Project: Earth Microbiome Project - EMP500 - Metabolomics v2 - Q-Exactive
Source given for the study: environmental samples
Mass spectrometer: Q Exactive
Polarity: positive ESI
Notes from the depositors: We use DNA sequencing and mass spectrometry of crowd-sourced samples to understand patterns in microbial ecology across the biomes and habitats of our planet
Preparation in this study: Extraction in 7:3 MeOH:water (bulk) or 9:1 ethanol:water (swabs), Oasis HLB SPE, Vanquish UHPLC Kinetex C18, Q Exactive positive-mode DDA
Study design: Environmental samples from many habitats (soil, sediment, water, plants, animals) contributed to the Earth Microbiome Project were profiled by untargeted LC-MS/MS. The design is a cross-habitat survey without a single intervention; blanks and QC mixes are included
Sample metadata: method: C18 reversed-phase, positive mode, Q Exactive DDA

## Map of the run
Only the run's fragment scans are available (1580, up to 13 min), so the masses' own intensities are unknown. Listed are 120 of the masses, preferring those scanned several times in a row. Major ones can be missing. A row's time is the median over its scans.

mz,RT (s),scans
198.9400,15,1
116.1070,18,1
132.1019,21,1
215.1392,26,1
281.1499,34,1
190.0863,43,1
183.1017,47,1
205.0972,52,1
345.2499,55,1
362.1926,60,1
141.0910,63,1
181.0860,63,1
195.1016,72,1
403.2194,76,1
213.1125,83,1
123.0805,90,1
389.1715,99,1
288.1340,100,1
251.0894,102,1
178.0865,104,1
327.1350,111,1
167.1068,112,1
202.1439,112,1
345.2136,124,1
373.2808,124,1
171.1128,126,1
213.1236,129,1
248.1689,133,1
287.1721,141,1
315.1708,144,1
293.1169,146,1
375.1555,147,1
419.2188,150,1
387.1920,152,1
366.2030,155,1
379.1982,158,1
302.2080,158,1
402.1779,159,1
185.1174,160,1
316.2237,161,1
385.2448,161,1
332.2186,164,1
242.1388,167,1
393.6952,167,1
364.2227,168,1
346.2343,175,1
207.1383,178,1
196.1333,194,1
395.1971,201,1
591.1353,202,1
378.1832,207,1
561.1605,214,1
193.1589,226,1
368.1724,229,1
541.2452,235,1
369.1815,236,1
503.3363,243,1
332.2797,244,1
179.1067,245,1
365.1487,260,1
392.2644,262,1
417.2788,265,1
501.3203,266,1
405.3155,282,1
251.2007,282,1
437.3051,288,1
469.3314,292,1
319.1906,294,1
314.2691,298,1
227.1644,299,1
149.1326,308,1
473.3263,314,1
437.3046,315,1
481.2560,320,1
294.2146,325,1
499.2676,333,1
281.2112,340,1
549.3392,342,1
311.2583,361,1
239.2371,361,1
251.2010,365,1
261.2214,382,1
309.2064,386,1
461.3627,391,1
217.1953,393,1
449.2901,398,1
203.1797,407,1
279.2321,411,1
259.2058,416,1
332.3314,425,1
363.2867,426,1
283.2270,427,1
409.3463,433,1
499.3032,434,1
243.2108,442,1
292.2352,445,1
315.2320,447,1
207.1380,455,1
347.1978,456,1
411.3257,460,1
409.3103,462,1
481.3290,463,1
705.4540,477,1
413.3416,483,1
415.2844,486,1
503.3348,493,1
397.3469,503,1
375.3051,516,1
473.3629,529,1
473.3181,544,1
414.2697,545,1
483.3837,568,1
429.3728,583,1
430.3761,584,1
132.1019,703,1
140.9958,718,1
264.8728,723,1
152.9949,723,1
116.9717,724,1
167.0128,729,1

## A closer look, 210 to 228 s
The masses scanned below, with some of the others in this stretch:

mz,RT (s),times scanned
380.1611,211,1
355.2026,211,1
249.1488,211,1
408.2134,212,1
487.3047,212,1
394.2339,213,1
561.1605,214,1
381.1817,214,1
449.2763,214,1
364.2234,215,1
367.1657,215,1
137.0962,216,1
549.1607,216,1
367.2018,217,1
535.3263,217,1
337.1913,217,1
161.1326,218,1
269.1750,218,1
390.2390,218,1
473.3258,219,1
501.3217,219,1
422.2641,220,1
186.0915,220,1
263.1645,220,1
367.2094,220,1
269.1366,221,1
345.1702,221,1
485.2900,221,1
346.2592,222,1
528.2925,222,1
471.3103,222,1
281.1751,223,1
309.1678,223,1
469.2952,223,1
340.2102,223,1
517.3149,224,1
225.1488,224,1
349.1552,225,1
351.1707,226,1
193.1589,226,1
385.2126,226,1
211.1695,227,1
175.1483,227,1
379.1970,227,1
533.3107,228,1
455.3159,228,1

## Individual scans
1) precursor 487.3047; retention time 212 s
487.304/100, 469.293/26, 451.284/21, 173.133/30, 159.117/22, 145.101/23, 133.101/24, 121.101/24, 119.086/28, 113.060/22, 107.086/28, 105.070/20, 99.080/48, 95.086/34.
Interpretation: Neutral losses: H2O to 469.293, 2 H2O to 451.284. Fragments with one fitting formula: 173.133 C13H17+, 159.117 C12H15+, 145.101 C11H13+, 119.086 C9H11+, 113.060 C6H9O2+, 107.086 C8H11+, 105.070 C8H9+, 99.080 C6H11O+, 95.086 C7H11+.

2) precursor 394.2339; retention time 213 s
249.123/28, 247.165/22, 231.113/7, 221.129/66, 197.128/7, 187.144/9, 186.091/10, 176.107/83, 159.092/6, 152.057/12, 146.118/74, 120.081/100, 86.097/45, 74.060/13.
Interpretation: Likely formula C20H31N3O5 ([M+H]+, ion C20H32N3O5+). Class: Polypeptides.
Possible structures for C20H31N3O5 [M+H]+ (probability): 0.09 COC(=O)C(CC(C)C)NC(=O)C(NC(=O)C(N)Cc1ccccc1)C(C)O (in silico); 0.05 CCC(C)C(NC(=O)C(NC(=O)C(N)Cc1ccccc1)C(C)O)C(=O)OC (in silico); 0.86 not listed
Annotated peaks: 249.123: C13H17N2O3+; 247.165: C11H23N2O4+; 231.113: C13H15N2O2+; 221.129: C12H17N2O2+; 197.128: C10H17N2O2+; 187.144: C9H19N2O2+; 186.091: C12H12NO+; 176.107: C11H14NO+; 159.092: C10H11N2+; 146.118: C7H16NO2+; 120.081: C8H10N+; 86.097: C5H12N+; 74.060: C3H8NO+

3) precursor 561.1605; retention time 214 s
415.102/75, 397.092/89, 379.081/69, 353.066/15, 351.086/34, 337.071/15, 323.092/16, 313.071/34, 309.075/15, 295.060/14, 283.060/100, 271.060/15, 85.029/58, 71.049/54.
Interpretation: [M+H]+ of C27H28O13; probably cassiaoccidentalin A, CC1OC(c2c(O)cc3oc(-c4ccc(O)cc4)cc(=O)c3c2O)C(OC2OC(C)C(O)C(O)C2O)C(=O)C1O or a near isomer. Class: Flavonoids.
Possible structures for C27H28O13 [M+H]+ (probability): 0.16 cassiaoccidentalin A, CC1OC(c2c(O)cc3oc(-c4ccc(O)cc4)cc(=O)c3c2O)C(OC2OC(C)C(O)C(O)C2O)C(=O)C1O; 0.04 CC1OC(c2c(O)cc(O)c3c(=O)cc(-c4ccc(O)cc4)oc23)C(OC2OC(C)C(O)C(O)C2O)C(=O)C1O; 0.80 not listed
Annotated peaks: 415.102: C21H19O9+; 397.092: C21H17O8+; 379.081: C21H15O7+; 353.066: C19H13O7+; 351.086: C20H15O6+; 337.071: C19H13O6+; 323.092: C19H15O5+; 313.071: C17H13O6+; 309.075: C18H13O5+; 295.060: C17H11O5+; 283.060: C16H11O5+; 271.060: C15H11O5+; 85.029: C4H5O2+; 71.049: C4H7O+

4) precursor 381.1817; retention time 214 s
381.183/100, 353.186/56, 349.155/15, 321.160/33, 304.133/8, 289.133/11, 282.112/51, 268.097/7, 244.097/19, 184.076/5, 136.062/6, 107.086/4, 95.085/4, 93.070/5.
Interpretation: Likely formula C22H24N2O4 ([M+H]+, ion C22H25N2O4+).
Annotated peaks: 381.183: precursor; 353.186: C21H25N2O3+; 349.155: C21H21N2O3+; 321.160: C20H21N2O2+; 304.133: C20H18NO2+; 289.133: C19H17N2O+; 282.112: C17H16NO3+; 268.097: C16H14NO3+; 244.097: C14H14NO3+; 184.076: C12H10NO+; 107.086: C8H11+; 95.085: C7H11+; 93.070: C7H9+

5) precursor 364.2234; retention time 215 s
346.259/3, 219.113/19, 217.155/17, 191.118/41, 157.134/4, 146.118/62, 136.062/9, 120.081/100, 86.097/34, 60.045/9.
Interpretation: Likely formula C19H29N3O4 ([M+H]+, ion C19H30N3O4+). Class: Polypeptides.
Possible structures for C19H29N3O4 [M+H]+ (probability): 0.14 COC(=O)C(CC(C)C)NC(=O)C(Cc1ccccc1)NC(=O)C(C)N (in silico); 0.86 not listed
Annotated peaks: 219.113: C12H15N2O2+; 217.155: C10H21N2O3+; 191.118: C11H15N2O+; 157.134: C8H17N2O+; 146.118: C7H16NO2+; 120.081: C8H10N+; 86.097: C5H12N+; 60.045: C2H6NO+

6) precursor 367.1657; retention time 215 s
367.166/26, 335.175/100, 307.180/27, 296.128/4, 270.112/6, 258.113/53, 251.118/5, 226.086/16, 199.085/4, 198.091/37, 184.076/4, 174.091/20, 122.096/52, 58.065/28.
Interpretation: Ion formula probably C21H23N2O4+.
Annotated peaks: 367.166: precursor; 270.112: C16H16NO3+; 258.113: C15H16NO3+; 251.118: C16H15N2O+; 226.086: C14H12NO2+; 198.091: C13H12NO+; 184.076: C12H10NO+; 174.091: C11H12NO+; 122.096: C8H12N+; 58.065: C3H8N+

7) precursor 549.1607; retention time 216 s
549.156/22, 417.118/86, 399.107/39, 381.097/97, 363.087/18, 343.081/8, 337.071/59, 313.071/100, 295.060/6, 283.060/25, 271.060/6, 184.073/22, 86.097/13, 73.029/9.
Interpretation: Neutral losses: C5H8O4 to 417.118. Fragments with one fitting formula: 86.097 C5H12N+, 73.029 C3H5O2+.

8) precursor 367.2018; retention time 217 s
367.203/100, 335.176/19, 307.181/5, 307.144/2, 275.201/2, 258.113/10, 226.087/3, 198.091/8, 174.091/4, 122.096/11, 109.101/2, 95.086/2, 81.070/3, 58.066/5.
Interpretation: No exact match. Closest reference: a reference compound, COC(=O)C12CC3CC(C(C)O)C1N(CCc1c2[nH]c2ccccc12)C3 ([M+H-H2O]+ 337.1911), shifted by +30.0106 (+CH2O). 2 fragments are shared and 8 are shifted. Ion formula C22H27N2O3+. The scaffold is a hypothesis.
Annotated peaks: 367.203: precursor; 335.176: C21H23N2O2+; 307.181: C20H23N2O+; 258.113: C15H16NO3+; 226.087: C14H12NO2+; 198.091: C13H12NO+; 174.091: C11H12NO+; 122.096: C8H12N+; 58.066: C3H8N+

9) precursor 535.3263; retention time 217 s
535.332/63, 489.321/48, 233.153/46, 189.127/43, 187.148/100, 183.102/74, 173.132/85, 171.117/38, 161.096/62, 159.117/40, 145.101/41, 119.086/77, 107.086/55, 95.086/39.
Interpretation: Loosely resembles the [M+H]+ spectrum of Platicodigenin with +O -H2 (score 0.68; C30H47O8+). Formula candidates: C30H47O8+ 0.90. If C30H47O8+: assigned ions: 489.321 C29H45O6+, 233.153 C15H21O2+, 189.127 C13H17O+, 187.148 C14H19+, 183.102 C10H15O3+, 173.132 C13H17+, 171.117 C13H15+, 161.096 C11H13O+, 159.117 C12H15+, 145.101 C11H13+, 119.086 C9H11+, 107.086 C8H11+, 95.086 C7H11+. Neutral losses: CH2O2 to 489.321.

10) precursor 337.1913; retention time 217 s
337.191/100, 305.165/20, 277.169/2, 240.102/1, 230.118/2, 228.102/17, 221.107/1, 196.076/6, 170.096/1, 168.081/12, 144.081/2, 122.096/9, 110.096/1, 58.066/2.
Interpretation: Composition C21H25N2O2+; not identified further. Class: Plumeran-type alkaloids.
Annotated peaks: 337.191: precursor; 305.165: C20H21N2O+; 277.169: C19H21N2+; 240.102: C15H14NO2+; 230.118: C14H16NO2+; 228.102: C14H14NO2+; 221.107: C15H13N2+; 196.076: C13H10NO+; 170.096: C12H12N+; 168.081: C12H10N+; 144.081: C10H10N+; 122.096: C8H12N+; 110.096: C7H12N+; 58.066: C3H8N+

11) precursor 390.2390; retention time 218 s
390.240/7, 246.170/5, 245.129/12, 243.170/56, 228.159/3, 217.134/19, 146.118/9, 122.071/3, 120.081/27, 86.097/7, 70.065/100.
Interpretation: Likely formula C21H31N3O4 ([M+H]+, ion C21H32N3O4+). Class: Polypeptides.
Possible structures for C21H31N3O4 [M+H]+ (probability): 0.12 COC(=O)C(CC(C)C)NC(=O)C1CCCN1C(=O)C(N)Cc1ccccc1 (in silico); 0.06 CCC(C)C(NC(=O)C1CCCN1C(=O)C(N)Cc1ccccc1)C(=O)OC (in silico); 0.82 not listed
Annotated peaks: 390.240: precursor; 246.170: C12H24NO4+; 245.129: C14H17N2O2+; 243.170: C12H23N2O3+; 217.134: C13H17N2O+; 146.118: C7H16NO2+; 120.081: C8H10N+; 86.097: C5H12N+; 70.065: C4H8N+

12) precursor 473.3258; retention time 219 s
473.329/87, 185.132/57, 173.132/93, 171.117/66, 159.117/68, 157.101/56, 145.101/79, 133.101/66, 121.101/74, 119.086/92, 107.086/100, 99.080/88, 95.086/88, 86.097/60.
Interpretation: Fragments with one fitting formula: 173.132 C13H17+, 171.117 C13H15+, 159.117 C12H15+, 157.101 C12H13+, 145.101 C11H13+, 119.086 C9H11+, 107.086 C8H11+, 99.080 C6H11O+, 95.086 C7H11+, 86.097 C5H12N+.

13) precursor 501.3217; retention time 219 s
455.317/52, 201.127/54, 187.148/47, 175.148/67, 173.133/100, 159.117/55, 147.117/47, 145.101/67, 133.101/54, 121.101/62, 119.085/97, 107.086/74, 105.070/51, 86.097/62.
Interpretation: Neutral losses: CH2O2 to 455.317. Fragments with one fitting formula: 173.133 C13H17+, 159.117 C12H15+, 145.101 C11H13+, 119.085 C9H11+, 107.086 C8H11+, 105.070 C8H9+, 86.097 C5H12N+.

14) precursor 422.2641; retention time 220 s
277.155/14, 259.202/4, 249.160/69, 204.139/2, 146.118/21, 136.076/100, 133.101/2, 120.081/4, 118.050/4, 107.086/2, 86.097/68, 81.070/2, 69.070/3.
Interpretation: Likely formula C22H35N3O5 ([M+H]+, ion C22H36N3O5+).
Annotated peaks: 277.155: C15H21N2O3+; 259.202: C13H27N2O3+; 249.160: C14H21N2O2+; 146.118: C7H16NO2+; 136.076: C8H10NO+; 120.081: C8H10N+; 86.097: C5H12N+

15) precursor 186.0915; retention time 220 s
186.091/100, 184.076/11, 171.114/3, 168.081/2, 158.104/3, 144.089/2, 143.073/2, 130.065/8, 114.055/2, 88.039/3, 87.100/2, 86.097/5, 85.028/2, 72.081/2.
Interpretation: Formula candidates: C12H12NO+ 0.91. The first would be C12H11NO as [M+H]+. If C12H12NO+: assigned product ions: 168.081 C12H10N+, 130.065 C9H8N+. Neutral losses: H2O to 168.081.

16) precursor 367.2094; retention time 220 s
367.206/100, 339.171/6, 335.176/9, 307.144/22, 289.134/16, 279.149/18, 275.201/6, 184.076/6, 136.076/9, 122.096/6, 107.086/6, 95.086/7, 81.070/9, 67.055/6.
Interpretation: Fragments with one fitting formula: 136.076 C8H10NO+, 122.096 C8H12N+, 107.086 C8H11+, 95.086 C7H11+, 81.070 C6H9+, 67.055 C5H7+.

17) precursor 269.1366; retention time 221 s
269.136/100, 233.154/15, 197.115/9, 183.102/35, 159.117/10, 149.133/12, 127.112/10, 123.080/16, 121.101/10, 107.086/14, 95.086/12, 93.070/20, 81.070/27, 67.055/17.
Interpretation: Fragments with one fitting formula: 159.117 C12H15+, 149.133 C11H17+, 127.112 C8H15O+, 123.080 C8H11O+, 107.086 C8H11+, 95.086 C7H11+, 93.070 C7H9+, 81.070 C6H9+, 67.055 C5H7+.

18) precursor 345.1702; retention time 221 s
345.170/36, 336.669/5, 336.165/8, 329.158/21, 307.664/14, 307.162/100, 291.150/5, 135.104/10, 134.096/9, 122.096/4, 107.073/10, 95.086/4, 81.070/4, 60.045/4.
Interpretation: Ion formula probably C20H25O5+. Some main peaks are unassigned, so the spectrum may be mixed.

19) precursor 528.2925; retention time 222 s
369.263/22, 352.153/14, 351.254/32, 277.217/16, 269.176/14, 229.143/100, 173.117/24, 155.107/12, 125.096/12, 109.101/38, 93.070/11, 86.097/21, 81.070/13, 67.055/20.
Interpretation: Formula candidates: C23H47NO10P+ 0.13. Fragments with one fitting formula: 173.117 C9H17O3+, 155.107 C9H15O2+, 125.096 C8H13O+, 109.101 C8H13+, 93.070 C7H9+, 86.097 C5H12N+, 81.070 C6H9+, 67.055 C5H7+.

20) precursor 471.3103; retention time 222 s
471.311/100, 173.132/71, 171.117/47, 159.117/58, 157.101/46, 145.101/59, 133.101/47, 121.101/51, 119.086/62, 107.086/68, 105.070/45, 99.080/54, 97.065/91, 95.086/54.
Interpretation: Fragments with one fitting formula: 173.132 C13H17+, 171.117 C13H15+, 159.117 C12H15+, 157.101 C12H13+, 145.101 C11H13+, 119.086 C9H11+, 107.086 C8H11+, 105.070 C8H9+, 99.080 C6H11O+, 97.065 C6H9O+, 95.086 C7H11+.

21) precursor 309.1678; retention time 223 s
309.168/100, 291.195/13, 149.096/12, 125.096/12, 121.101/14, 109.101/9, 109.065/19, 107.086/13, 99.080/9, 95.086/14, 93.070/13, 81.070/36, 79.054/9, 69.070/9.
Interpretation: Fragments with one fitting formula: 125.096 C8H13O+, 109.101 C8H13+, 109.065 C7H9O+, 107.086 C8H11+, 99.080 C6H11O+, 95.086 C7H11+, 93.070 C7H9+, 81.070 C6H9+, 79.054 C6H7+, 69.070 C5H9+.

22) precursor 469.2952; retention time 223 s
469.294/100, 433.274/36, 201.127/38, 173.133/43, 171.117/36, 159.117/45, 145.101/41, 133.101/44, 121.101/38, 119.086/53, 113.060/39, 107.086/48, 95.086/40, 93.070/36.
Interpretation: Composition C29H41O5+; not identified further.
Annotated peaks: 469.294: precursor; 433.274: C29H37O3+; 201.127: C14H17O+; 173.133: C13H17+; 171.117: C13H15+; 159.117: C12H15+; 145.101: C11H13+; 119.086: C9H11+; 113.060: C6H9O2+; 107.086: C8H11+; 95.086: C7H11+; 93.070: C7H9+

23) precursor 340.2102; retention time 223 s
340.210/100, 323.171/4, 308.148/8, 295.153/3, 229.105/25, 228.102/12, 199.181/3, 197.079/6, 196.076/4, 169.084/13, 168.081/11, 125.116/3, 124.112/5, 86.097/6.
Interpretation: Neutral losses: C2H7N to 295.153. Fragments with one fitting formula: 124.112 C8H14N+, 86.097 C5H12N+.

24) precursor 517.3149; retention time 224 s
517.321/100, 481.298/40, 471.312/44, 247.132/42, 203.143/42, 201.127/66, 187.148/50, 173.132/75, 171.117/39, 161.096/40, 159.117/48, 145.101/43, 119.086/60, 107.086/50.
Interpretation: Fragments with one fitting formula: 173.132 C13H17+, 171.117 C13H15+, 159.117 C12H15+, 145.101 C11H13+, 119.086 C9H11+, 107.086 C8H11+.

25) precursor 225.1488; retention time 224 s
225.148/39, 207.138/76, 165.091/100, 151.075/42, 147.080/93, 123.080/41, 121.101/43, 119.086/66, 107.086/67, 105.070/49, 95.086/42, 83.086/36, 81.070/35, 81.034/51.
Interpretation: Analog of Walleminone (C=C1CC(O)C(O)C(C)C(=O)CC2C1CC2(C)C); mass difference -28.0313, -C2H4. 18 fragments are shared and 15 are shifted. That gives C13H20O3 ([M+H]+). The scaffold is a hypothesis.
Annotated peaks: 225.148: precursor; 207.138: C13H19O2+; 165.091: C10H13O2+; 151.075: C9H11O2+; 147.080: C10H11O+; 123.080: C8H11O+; 119.086: C9H11+; 107.086: C8H11+; 105.070: C8H9+; 95.086: C7H11+; 83.086: C6H11+; 81.070: C6H9+; 81.034: C5H5O+

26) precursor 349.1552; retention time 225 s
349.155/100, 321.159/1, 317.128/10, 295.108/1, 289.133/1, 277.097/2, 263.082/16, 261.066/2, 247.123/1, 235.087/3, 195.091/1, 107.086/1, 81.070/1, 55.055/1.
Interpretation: Composition C21H21N2O3+; not identified further. Class: Indoles and derivatives.
Possible structures for C21H21N2O3 [M]+ (probability): 0.28 Serpentine, COC(=O)C1=COC(C)C2C[n+]3ccc4c([nH]c5ccccc54)c3CC12; 0.72 not listed
Annotated peaks: 349.155: precursor; 321.159: C20H21N2O2+; 317.128: C20H17N2O2+; 295.108: C17H15N2O3+; 289.133: C19H17N2O+; 277.097: C17H13N2O2+; 263.082: C16H11N2O2+; 261.066: C16H9N2O2+; 247.123: C17H15N2+; 235.087: C15H11N2O+; 195.091: C13H11N2+; 107.086: C8H11+; 81.070: C6H9+; 55.055: C4H7+

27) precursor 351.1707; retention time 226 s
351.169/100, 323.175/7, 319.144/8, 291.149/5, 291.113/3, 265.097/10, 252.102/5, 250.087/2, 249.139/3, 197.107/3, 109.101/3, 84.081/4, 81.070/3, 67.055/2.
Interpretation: Composition C21H23N2O3+; not identified further.
Annotated peaks: 351.169: precursor; 323.175: C20H23N2O2+; 319.144: C20H19N2O2+; 291.149: C19H19N2O+; 291.113: C18H15N2O2+; 265.097: C16H13N2O2+; 252.102: C16H14NO2+; 250.087: C16H12NO2+; 249.139: C17H17N2+; 197.107: C13H13N2+; 109.101: C8H13+; 84.081: C5H10N+; 81.070: C6H9+; 67.055: C5H7+

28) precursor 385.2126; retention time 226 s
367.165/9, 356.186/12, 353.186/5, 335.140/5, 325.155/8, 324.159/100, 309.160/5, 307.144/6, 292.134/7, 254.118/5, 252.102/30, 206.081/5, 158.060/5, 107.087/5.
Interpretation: Ion formula probably C22H29N2O4+.
Annotated peaks: 356.186: C21H26NO4+; 353.186: C21H25N2O3+; 325.155: C19H21N2O3+; 324.159: C20H22NO3+; 309.160: C19H21N2O2+; 307.144: C19H19N2O2+; 292.134: C19H18NO2+; 254.118: C16H16NO2+; 252.102: C16H14NO2+; 206.081: C11H12NO3+; 158.060: C10H8NO+

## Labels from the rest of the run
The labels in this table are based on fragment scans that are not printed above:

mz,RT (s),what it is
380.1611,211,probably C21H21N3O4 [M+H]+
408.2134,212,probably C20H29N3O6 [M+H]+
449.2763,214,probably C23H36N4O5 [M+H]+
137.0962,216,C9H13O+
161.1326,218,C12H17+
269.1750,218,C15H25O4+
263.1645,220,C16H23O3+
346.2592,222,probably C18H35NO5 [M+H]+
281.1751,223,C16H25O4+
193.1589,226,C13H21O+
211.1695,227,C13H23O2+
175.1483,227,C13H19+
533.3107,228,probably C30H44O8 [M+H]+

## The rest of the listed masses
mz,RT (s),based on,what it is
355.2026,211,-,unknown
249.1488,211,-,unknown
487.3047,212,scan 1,unknown
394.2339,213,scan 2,probably C20H31N3O5 [M+H]+
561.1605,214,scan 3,"likely cassiaoccidentalin A or an isomer, C27H28O13 [M+H]+"
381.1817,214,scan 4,probably C22H24N2O4 [M+H]+
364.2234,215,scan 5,probably C19H29N3O4 [M+H]+
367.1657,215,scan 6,tentatively C21H23N2O4+
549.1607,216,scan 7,unknown
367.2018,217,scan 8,C22H27N2O3+
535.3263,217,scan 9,unknown
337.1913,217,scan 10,C21H25N2O2+
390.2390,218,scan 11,probably C21H31N3O4 [M+H]+
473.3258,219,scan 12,unknown
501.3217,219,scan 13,unknown
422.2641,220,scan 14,probably C22H35N3O5 [M+H]+
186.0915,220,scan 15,unknown
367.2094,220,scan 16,unknown
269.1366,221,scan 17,unknown
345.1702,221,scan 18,tentatively C20H25O5+ (the spectrum may be mixed)
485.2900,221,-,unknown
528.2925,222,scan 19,unknown
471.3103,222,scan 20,unknown
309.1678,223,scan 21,unknown
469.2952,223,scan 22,C29H41O5+
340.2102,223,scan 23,unknown
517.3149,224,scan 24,unknown
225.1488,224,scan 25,probably C13H20O3 [M+H]+
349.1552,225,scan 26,C21H21N2O3+
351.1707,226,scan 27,C21H23N2O3+
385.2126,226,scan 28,tentatively C22H29N2O4+
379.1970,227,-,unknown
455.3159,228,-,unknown